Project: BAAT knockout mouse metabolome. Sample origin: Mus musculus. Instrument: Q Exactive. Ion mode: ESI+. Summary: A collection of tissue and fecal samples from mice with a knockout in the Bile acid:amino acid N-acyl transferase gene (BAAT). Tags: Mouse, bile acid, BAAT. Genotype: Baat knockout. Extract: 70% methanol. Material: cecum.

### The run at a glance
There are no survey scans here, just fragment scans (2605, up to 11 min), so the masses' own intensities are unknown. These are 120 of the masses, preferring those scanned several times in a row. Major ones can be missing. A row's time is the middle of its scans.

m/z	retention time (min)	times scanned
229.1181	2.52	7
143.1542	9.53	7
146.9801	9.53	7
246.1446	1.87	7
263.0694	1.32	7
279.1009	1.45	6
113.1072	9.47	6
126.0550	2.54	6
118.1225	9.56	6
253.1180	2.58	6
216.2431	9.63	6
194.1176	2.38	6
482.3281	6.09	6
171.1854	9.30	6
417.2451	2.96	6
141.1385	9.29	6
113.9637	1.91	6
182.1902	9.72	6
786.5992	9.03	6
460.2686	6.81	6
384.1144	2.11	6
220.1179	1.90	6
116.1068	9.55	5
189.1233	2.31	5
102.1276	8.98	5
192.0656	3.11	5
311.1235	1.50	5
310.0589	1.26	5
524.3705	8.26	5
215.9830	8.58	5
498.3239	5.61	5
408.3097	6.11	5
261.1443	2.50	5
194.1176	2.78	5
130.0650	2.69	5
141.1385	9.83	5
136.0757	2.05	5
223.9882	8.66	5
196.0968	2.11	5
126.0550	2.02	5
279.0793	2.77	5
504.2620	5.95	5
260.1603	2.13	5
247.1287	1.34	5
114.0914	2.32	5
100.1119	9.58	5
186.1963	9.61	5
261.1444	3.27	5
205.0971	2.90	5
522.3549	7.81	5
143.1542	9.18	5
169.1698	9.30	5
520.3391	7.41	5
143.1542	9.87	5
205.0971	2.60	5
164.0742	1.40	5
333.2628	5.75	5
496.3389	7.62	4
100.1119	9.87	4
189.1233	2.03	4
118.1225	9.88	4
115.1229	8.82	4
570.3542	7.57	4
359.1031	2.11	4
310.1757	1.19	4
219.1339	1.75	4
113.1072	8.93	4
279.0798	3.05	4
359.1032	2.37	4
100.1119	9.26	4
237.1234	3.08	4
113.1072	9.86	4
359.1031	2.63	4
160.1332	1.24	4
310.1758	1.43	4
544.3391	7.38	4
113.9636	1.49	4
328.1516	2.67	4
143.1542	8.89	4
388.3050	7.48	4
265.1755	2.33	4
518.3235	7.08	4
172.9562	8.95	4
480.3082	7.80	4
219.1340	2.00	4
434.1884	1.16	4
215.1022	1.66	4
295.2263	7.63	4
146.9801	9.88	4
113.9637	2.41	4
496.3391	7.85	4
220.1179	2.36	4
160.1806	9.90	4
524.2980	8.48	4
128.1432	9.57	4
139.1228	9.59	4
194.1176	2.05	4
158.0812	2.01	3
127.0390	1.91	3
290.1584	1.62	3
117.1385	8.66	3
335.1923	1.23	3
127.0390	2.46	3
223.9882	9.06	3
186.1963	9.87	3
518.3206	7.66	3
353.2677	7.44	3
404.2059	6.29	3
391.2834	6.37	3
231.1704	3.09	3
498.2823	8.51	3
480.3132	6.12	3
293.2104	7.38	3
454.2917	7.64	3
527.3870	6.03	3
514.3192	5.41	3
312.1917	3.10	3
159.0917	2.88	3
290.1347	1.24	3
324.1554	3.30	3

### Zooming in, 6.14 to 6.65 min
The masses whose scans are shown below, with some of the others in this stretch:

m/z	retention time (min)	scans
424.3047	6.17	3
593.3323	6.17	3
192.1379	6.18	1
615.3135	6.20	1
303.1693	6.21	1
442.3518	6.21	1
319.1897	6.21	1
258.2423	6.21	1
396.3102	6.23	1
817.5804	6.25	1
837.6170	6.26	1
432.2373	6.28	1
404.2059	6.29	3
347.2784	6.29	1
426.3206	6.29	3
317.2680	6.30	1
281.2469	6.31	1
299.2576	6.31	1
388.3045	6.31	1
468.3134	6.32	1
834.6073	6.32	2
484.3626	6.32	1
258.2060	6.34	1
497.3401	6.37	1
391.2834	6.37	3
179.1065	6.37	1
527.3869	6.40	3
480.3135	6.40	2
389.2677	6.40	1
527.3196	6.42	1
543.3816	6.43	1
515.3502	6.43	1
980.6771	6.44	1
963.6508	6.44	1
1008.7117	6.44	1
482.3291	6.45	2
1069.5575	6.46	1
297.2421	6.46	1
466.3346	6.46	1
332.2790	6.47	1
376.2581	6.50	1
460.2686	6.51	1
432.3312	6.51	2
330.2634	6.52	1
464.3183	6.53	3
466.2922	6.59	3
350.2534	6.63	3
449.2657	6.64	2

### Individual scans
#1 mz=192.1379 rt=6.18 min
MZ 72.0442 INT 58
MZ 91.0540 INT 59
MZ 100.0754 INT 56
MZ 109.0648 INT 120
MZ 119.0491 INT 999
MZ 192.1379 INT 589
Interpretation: C12H17NO, seen as [M+H]+. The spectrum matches DEET, CCN(CC)C(=O)c1cccc(C)c1 (MSI level 2).

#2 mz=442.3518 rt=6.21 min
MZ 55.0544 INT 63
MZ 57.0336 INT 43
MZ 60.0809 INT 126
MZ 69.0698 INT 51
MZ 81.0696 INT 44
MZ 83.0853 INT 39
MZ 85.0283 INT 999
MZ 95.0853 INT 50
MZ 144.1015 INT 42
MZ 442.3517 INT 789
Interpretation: Fragment formulas: 85.0283 C4H5O2+, 69.0698 C5H9+, 60.0809 C3H10N+, 55.0544 C4H7+. Lipid: CAR 18:1;O (C25H47NO5, [M+H]+).

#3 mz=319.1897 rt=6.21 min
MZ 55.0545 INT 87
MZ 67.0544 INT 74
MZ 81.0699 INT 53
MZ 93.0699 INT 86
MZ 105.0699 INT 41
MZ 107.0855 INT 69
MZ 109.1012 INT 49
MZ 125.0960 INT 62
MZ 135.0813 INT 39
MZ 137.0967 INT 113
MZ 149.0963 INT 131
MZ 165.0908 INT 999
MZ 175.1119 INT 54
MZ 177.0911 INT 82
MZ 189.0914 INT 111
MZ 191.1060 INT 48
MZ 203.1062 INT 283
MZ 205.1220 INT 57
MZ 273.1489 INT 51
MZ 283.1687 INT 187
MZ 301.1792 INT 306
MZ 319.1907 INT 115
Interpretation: Assigned product ions: 301.1792 C19H25O3+, 283.1687 C19H23O2+, 203.1062 C13H15O2+, 165.0908 C10H13O2+, 149.0963 C10H13O+, 137.0967 C9H13O+. Ion formula C19H27O4+; adduct and structure open. Estimated probability 1.00.

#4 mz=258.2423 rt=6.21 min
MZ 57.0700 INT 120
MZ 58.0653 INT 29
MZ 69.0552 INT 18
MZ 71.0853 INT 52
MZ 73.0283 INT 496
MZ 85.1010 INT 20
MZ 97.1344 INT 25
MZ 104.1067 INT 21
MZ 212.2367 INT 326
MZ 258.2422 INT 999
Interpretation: Peaks explained: 212.2367 C14H30N+, 73.0283 C3H5O2+, 57.0700 C4H9+. C15H32NO2+; most likely C15H31NO2 as [M+H]+. No structure assigned. Estimated probability 0.85. Class: Carboxylic acids and derivatives.

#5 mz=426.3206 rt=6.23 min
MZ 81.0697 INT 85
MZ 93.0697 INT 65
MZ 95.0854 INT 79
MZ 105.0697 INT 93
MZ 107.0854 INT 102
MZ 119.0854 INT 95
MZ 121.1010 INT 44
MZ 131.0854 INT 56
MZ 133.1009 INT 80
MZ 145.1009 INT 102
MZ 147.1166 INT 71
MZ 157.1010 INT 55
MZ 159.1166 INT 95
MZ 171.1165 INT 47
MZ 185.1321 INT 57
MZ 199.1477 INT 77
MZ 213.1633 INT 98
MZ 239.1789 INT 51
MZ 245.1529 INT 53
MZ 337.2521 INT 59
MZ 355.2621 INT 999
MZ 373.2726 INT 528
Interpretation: Peaks explained: 373.2726 C24H37O3+, 355.2621 C24H35O2+. C24H40O5, seen as [M+NH4]+. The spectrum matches cholic acid, CC(CCC(=O)O)C1CCC2C3C(O)CC4CC(O)CCC4(C)C3CC(O)C12C (MSI level 2).

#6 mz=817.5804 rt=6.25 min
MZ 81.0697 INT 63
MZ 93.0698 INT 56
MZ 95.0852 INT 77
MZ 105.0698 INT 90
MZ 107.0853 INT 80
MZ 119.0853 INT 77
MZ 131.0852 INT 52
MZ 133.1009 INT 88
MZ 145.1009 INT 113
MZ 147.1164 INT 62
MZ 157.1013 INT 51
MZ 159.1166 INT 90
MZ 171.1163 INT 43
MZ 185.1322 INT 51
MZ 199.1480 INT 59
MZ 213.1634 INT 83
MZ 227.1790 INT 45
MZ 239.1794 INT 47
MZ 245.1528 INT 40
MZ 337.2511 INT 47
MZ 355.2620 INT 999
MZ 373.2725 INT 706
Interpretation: Elutes with scan 5, and the two masses fit one molecule, C24H40O5, as [M+NH4]+ there and [2M+H]+ here. So this ion is probably C48H81O10+.

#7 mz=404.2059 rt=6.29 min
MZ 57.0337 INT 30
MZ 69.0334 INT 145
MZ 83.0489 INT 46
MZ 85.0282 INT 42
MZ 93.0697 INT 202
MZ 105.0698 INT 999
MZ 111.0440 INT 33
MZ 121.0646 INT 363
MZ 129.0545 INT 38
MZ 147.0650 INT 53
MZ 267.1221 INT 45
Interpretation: Fragment formulas: 121.0646 C8H9O+, 105.0698 C8H9+, 93.0697 C7H9+. C22H30NO6+; most likely C22H26O6 as [M+NH4]+. No structure assigned. Estimated probability 0.97.
Structure candidates for C22H26O6 [M+NH4]+, most likely first:
Cc1ccc(C2OC3COC(c4ccc(C)cc4)OC3C(C(O)CO)O2)cc1 0.47
Cc1ccc(C2OCC(C(O)C(O)C3COC(c4ccc(C)cc4)O3)O2)cc1 0.09
Cc1ccccc1C1OC2COC(c3ccccc3C)OC2C(C(O)CO)O1 0.04
Cc1ccc(C2OCC(C3OC(c4ccc(C)cc4)OC3C(O)CO)O2)cc1 0.03
something else 0.37

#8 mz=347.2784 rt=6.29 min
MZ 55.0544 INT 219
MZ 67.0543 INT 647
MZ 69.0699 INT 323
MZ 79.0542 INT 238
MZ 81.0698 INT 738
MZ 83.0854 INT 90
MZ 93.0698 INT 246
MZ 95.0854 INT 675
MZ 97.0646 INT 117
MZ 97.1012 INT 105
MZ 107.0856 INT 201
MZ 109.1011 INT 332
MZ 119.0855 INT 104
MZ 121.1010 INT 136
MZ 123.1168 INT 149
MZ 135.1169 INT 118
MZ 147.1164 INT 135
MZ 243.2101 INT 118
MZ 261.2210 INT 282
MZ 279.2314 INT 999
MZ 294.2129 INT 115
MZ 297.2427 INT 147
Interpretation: Peaks explained: 279.2314 C18H31O2+, 81.0698 C6H9+. C19H39O5+; most likely C19H38O5 as [M+H]+. No structure assigned. Estimated probability 0.96. Class: Fatty Acyls.

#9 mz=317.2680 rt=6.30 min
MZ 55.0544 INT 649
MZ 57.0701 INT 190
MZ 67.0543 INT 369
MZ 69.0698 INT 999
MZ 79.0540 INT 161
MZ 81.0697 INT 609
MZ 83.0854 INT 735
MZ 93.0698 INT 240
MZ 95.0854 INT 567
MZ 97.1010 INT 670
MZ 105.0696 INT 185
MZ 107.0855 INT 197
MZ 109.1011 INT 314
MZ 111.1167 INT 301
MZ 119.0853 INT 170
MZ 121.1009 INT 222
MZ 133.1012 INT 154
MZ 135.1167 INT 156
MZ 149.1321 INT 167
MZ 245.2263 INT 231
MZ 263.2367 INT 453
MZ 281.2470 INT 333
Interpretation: Fragment formulas: 83.0854 C6H11+, 69.0698 C5H9+. C18H37O4+; most likely C18H36O4 as [M+H]+. No structure assigned. Estimated probability 0.95. Class: Fatty Acyls.

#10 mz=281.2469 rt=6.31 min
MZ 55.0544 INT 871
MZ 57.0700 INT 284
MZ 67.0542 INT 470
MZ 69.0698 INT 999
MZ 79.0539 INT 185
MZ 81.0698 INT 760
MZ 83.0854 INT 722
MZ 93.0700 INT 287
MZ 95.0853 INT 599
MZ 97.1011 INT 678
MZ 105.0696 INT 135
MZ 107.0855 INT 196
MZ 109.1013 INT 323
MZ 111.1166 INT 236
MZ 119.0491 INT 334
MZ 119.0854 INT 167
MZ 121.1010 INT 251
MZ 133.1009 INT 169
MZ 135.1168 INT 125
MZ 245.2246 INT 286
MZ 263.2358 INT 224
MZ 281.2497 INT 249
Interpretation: Elutes with scan 9, and the two masses fit one molecule, C18H36O4, as [M+H]+ there and [M+H-2H2O]+ here. That would make the ion C18H33O2+.

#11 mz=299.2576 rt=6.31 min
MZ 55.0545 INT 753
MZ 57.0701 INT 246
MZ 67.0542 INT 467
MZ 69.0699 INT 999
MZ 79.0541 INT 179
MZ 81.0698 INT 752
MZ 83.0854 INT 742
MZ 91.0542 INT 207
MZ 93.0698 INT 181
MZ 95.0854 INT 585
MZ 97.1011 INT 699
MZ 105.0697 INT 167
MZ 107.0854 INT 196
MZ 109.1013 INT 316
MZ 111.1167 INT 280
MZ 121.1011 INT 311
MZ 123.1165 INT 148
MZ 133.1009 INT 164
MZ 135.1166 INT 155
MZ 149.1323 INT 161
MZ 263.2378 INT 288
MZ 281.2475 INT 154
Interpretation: Elutes with scan 9, and the two masses fit one molecule, C18H36O4, as [M+H]+ there and [M+H-H2O]+ here. That would make the ion C18H35O3+.

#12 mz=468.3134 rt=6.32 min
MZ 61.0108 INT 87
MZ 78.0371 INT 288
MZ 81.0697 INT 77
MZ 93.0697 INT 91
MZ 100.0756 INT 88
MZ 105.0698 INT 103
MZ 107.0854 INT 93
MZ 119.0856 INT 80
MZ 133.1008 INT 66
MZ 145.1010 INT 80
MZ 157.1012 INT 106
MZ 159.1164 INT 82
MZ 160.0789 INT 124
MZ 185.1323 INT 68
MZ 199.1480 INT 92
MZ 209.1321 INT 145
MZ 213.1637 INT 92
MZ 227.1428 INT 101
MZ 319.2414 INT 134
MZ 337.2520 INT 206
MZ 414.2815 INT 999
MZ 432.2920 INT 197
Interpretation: Fragment formulas: 414.2815 C26H40NOS+, 78.0371 C2H8NS+. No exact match. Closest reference: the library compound, CC(CCC(=O)OCCN)C1CCC2C3C(O)CC4CC(O)CCC4(C)C3CC(O)C12C ([M+H]+ 452.3370), shifted by +15.9772 (+S -O). Likely C26H45NO4S, observed as [M+H]+. The formula is firmer than the structure.

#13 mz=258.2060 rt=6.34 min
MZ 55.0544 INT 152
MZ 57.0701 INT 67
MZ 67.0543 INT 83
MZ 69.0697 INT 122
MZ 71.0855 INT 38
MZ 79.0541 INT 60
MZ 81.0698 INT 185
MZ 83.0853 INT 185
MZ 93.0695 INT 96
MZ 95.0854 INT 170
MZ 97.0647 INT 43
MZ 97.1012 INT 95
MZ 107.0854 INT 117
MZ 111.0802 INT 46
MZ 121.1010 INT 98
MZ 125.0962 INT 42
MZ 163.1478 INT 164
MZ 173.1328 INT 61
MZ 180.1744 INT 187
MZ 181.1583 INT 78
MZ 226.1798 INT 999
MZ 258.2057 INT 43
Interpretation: Assigned product ions: 226.1798 C13H24NO2+, 180.1744 C12H22N+. C14H28NO3+; most likely C14H27NO3 as [M+H]+. No structure assigned. Estimated probability 0.96. Class: Fatty Acyls.
Structure candidates for C14H27NO3 [M+H]+, most likely first:
COC(=O)CCCCCCCCCCCC(N)=O (in silico) 0.09
14-amino-14-oxotetradecanoic acid, NC(=O)CCCCCCCCCCCCC(=O)O (in silico) 0.03
something else 0.88

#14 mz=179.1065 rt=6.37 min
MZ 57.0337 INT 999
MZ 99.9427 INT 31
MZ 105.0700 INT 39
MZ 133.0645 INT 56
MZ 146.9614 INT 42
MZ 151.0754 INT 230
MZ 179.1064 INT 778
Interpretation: Fragment formulas: 151.0754 C9H11O2+, 133.0645 C9H9O+, 57.0337 C3H5O+. C11H15O2+; most likely C11H14O2 as [M+H]+. No structure assigned. Estimated probability 0.97.
Structure candidates for C11H14O2 [M+H]+, most likely first:
1-(4-ethoxyphenyl)propan-1-one, CCOc1ccc(C(=O)CC)cc1 0.19
5-phenylvaleric acid, O=C(O)CCCCc1ccccc1 0.05
something else 0.76

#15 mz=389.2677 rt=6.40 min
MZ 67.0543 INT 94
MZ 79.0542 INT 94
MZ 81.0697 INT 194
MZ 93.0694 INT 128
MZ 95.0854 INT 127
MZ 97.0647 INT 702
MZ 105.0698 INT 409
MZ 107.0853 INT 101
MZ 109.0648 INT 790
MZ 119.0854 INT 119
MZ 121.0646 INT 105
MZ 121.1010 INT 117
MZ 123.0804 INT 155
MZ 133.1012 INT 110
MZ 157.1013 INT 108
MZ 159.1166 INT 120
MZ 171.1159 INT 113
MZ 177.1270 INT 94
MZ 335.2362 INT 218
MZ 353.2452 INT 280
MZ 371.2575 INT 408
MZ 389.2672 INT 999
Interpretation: Assigned product ions: 109.0648 C7H9O+, 105.0698 C8H9+, 97.0647 C6H9O+. Ion formula C24H37O4+; adduct and structure open. Estimated probability 1.00.

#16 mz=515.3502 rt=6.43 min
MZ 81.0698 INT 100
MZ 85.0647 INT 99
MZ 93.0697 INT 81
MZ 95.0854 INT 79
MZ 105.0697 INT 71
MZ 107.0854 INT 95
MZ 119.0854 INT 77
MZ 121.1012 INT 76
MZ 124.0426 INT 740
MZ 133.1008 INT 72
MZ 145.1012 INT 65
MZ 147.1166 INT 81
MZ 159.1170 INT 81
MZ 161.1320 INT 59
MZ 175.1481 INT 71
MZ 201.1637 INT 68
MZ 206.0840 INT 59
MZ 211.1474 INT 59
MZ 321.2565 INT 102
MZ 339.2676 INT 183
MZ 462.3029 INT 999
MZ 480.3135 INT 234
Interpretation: Fragments: 480.3135 C27H46NO4S+, 462.3029 C27H44NO3S+, 124.0426 C3H10NO2S+. Level 3: related to the [M+NH4]+ ion of Taurochenodeoxycholic acid, CC(CCC(=O)NCCS(=O)(=O)O)C1CCC2C3C(O)CC4CC(O)CCC4(C)C3CCC12C, with +CH2 -O (-1.9793 Da). Likely C27H47NO5S, observed as [M+NH4]+. The link is tentative.

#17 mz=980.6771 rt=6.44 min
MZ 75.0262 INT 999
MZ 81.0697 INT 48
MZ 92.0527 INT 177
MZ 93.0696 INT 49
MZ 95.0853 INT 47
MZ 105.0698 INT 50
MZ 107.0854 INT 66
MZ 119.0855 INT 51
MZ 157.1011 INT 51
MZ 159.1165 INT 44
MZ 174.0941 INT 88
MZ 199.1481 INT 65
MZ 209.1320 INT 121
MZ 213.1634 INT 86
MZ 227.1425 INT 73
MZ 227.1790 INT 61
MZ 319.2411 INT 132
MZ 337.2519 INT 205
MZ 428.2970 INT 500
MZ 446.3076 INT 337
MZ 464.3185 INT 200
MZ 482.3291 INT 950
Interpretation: C54H98N3O8S2+; most likely C27H47NO4S as [2M+NH4]+. No structure assigned. Estimated probability 0.92. Class: Steroids and steroid derivatives. Another ion of the same compound would help confirm this.

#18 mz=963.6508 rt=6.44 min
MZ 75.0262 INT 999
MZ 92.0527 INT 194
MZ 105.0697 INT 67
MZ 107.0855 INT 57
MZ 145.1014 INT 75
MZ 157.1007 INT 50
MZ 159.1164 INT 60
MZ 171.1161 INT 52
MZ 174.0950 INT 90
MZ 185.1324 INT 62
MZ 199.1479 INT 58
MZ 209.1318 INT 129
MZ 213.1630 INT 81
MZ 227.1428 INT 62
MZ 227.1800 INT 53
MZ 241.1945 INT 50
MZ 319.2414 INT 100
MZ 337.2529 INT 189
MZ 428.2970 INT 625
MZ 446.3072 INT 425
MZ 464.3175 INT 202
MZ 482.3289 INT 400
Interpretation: Elutes with scan 17, and the two masses fit one molecule, C27H47NO4S, as [2M+NH4]+ there and [2M+H]+ here. That would make the ion C54H95N2O8S2+.

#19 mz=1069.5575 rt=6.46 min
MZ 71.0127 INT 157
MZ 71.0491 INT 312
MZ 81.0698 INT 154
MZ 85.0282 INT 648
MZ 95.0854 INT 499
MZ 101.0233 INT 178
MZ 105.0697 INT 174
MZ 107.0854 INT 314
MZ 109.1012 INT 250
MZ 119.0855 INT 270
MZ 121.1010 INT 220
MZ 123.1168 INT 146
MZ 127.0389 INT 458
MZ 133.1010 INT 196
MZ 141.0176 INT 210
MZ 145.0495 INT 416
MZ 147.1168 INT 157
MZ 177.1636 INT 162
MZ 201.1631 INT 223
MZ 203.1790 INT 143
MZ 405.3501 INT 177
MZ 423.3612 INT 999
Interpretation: Assigned product ions: 423.3612 C30H47O+, 85.0282 C4H5O2+. [M+H]+ of C54H84O21: Soyasaponin bg, CC1=C(O)C(=O)CC(OC2CC(C)(C)CC3C4=CCC5C6(C)CCC(OC7OC(C(=O)O)C(O)C(O)C7OC7OC(CO)C(O)C(O)C7OC7OC(C)C(O)C(O)C7O)C(C)(CO)C6CCC5(C)C4(C)CCC23C)O1, or an isomer much like it. Estimated probability 0.91.
Structure candidates, most likely first:
Soyasaponin bg, CC1=C(O)C(=O)CC(OC2CC(C)(C)CC3C4=CCC5C6(C)CCC(OC7OC(C(=O)O)C(O)C(O)C7OC7OC(CO)C(O)C(O)C7OC7OC(C)C(O)C(O)C7O)C(C)(CO)C6CCC5(C)C4(C)CCC23C)O1 as [M+H]+ 0.22
Primulic acid, CC1OC(OC2C(OC3CCC4(C)C(CCC5(C)C4CC=C4C6CC(C)(C)CCC6(CO)C(O)CC45C)C3(C)C)OC(C(=O)O)C(OC3OC(COC4OC(CO)C(O)C(O)C4O)C(O)C(O)C3O)C2O)C(O)C(O)C1O as [M+H-2H2O]+ 0.03
something else 0.75

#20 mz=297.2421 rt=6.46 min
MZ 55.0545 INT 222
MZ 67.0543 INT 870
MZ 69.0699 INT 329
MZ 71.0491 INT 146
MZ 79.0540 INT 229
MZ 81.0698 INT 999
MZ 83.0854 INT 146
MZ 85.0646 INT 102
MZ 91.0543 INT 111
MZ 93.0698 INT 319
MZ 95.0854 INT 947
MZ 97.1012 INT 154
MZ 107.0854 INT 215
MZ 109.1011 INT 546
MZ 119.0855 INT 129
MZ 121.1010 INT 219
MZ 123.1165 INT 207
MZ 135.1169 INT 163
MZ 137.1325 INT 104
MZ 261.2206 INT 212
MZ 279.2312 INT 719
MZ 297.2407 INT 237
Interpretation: Assigned ions: 279.2312 C18H31O2+, 95.0854 C7H11+, 81.0698 C6H9+, 67.0543 C5H7+. Ion formula C18H33O3+; adduct and structure open. Estimated probability 1.00.

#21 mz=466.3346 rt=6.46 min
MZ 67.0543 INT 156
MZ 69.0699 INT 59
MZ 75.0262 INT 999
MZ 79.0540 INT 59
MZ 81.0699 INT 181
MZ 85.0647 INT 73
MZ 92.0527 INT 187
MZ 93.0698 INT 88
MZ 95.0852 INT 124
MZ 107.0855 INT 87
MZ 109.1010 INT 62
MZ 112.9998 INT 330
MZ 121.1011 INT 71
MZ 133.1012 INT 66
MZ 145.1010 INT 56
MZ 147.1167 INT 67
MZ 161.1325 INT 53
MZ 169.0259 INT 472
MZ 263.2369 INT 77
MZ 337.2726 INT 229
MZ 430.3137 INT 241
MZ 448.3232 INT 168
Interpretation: Peaks explained: 430.3137 C27H44NOS+, 337.2726 C21H37O3+, 92.0527 C3H10NS+, 75.0262 C3H7S+. C27H48NO3S+; most likely C27H47NO3S as [M+H]+. No structure assigned. Estimated probability 0.98. Class: Steroids and steroid derivatives.
Structure candidates for C27H47NO3S [M+H]+, most likely first:
CSCCNC(=O)CCC(C)C1CCC2C3C(O)CC4CC(O)CCC4(C)C3CCC12C 0.22
CSCCNC(=O)CCC(C)C1CCC2C3CCC4CC(O)CCC4(C)C3CC(O)C12C 0.16
CSCCNC(=O)CCC(C)C1CCC2C3CC(O)C4CC(O)CCC4(C)C3CCC12C (in silico) 0.08
something else 0.54

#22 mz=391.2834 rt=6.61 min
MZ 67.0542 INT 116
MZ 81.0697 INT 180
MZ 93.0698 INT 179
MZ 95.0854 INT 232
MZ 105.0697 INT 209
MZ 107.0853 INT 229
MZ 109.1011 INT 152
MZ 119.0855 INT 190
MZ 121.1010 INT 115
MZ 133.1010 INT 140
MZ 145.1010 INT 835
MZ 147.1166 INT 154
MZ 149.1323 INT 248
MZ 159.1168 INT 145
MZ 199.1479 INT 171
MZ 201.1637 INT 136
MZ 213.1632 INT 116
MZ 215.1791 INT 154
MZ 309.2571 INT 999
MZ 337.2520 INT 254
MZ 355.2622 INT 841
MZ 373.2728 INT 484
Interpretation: This mass peaks at the same time as that of scan 5, and together they fit one molecule, C24H40O5, as [M+NH4]+ there and [M+H-H2O]+ here. From this scan alone: Neutral losses: H4O2 (two waters) to 355.2622. C24H38O4, seen as [M+H]+. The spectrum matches 12-Ketolithocholic acid, CC(CCC(=O)O)C1CCC2C3CCC4CC(O)CCC4(C)C3CC(=O)C12C (MSI level 2).

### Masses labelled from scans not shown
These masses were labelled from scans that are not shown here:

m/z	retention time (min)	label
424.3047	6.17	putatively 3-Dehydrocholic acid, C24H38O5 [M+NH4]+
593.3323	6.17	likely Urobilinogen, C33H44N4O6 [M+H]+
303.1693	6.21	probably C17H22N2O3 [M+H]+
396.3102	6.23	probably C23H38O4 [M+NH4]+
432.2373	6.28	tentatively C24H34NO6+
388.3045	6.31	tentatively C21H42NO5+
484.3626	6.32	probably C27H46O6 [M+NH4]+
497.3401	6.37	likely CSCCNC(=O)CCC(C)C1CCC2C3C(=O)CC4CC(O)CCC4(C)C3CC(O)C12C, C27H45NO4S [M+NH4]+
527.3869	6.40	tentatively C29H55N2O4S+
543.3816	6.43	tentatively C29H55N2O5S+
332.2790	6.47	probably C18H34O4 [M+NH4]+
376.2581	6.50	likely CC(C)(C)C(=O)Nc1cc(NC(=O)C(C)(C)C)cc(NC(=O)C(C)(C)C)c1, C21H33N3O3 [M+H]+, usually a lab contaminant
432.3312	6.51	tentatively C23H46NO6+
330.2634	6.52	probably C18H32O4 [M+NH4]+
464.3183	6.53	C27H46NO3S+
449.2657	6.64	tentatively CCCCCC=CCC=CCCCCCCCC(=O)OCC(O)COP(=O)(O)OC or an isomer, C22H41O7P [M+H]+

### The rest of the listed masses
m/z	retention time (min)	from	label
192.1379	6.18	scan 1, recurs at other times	putatively DEET, C12H17NO [M+H]+ (perhaps background, or a peak's tail)
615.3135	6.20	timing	probably [M+Na]+ of the molecule that gives 593.3323 (likely Urobilinogen)
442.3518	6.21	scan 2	CAR 18:1;O, C25H47NO5 [M+H]+
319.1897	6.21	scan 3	C19H27O4+
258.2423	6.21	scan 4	probably C15H31NO2 [M+H]+
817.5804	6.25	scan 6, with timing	probably [2M+H]+ of the molecule that gives 426.3206 (putatively cholic acid)
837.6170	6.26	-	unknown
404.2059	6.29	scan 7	probably C22H26O6 [M+NH4]+
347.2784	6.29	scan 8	probably C19H38O5 [M+H]+
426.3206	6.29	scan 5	putatively cholic acid, C24H40O5 [M+NH4]+
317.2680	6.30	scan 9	probably C18H36O4 [M+H]+
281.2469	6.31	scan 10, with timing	probably [M+H-2H2O]+ of the molecule that gives 317.2680 (C18H36O4)
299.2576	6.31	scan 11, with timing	probably [M+H-H2O]+ of the molecule that gives 317.2680 (C18H36O4)
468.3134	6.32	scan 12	probably C26H45NO4S [M+H]+
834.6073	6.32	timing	probably [2M+NH4]+ of the molecule that gives 426.3206 (putatively cholic acid)
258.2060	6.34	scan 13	probably C14H27NO3 [M+H]+
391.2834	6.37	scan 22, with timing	putatively 12-Ketolithocholic acid, C24H38O4 [M+H]+, though it may just be [M+H-H2O]+ of the molecule that gives 426.3206 (putatively cholic acid)
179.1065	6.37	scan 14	probably C11H14O2 [M+H]+
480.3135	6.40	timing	probably [M+H]+ of the molecule that gives 497.3401 (C27H45NO4S)
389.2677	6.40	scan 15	C24H37O4+
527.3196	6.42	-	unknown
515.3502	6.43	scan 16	probably C27H47NO5S [M+NH4]+
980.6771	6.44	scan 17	probably C27H47NO4S [2M+NH4]+
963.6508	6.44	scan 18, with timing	probably [2M+H]+ of the molecule that gives 980.6771 (C27H47NO4S)
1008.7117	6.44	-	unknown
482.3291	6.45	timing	probably [M+H]+ of the molecule that gives 980.6771 (C27H47NO4S)
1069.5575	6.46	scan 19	Soyasaponin bg or an isomer, C54H84O21 [M+H]+
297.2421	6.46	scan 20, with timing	probably [M+H-H2O]+ of the molecule that gives 332.2790 (C18H34O4)
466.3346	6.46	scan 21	probably C27H47NO3S [M+H]+
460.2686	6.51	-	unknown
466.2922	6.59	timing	probably [M+NH4]+ of the molecule that gives 449.2657 (tentatively CCCCCC=CCC=CCCCCCCCC(=O)OCC(O)COP(=O)(O)OC or an isomer)
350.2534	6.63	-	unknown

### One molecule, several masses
- At 6.17 min, 2 masses probably come from one molecule, likely Urobilinogen (C33H44N4O6): 593.3323 [M+H]+ and 615.3135 [M+Na]+.
- At 6.29 min, 3 masses probably come from one molecule, putatively cholic acid (C24H40O5): 426.3206 [M+NH4]+, 817.5804 [2M+H]+ and 834.6073 [2M+NH4]+.
- At 6.30 min, 3 masses probably come from one molecule, C18H36O4: 317.2680 [M+H]+, 299.2576 [M+H-H2O]+ and 281.2469 [M+H-2H2O]+.
- At 6.37 min, 2 masses probably come from one molecule, likely CSCCNC(=O)CCC(C)C1CCC2C3C(=O)CC4CC(O)CCC4(C)C3CC(O)C12C (C27H45NO4S): 497.3401 [M+NH4]+ and 480.3135 [M+H]+.
- At 6.44 min, 3 masses probably come from one molecule, C27H47NO4S: 980.6771 [2M+NH4]+, 482.3291 [M+H]+ and 963.6508 [2M+H]+.
- At 6.47 min, 2 masses probably come from one molecule, C18H34O4: 332.2790 [M+NH4]+ and 297.2421 [M+H-H2O]+.
- At 6.64 min, 2 masses probably come from one molecule, tentatively CCCCCC=CCC=CCCCCCCCC(=O)OCC(O)COP(=O)(O)OC or an isomer (C22H41O7P): 449.2657 [M+H]+ and 466.2922 [M+NH4]+.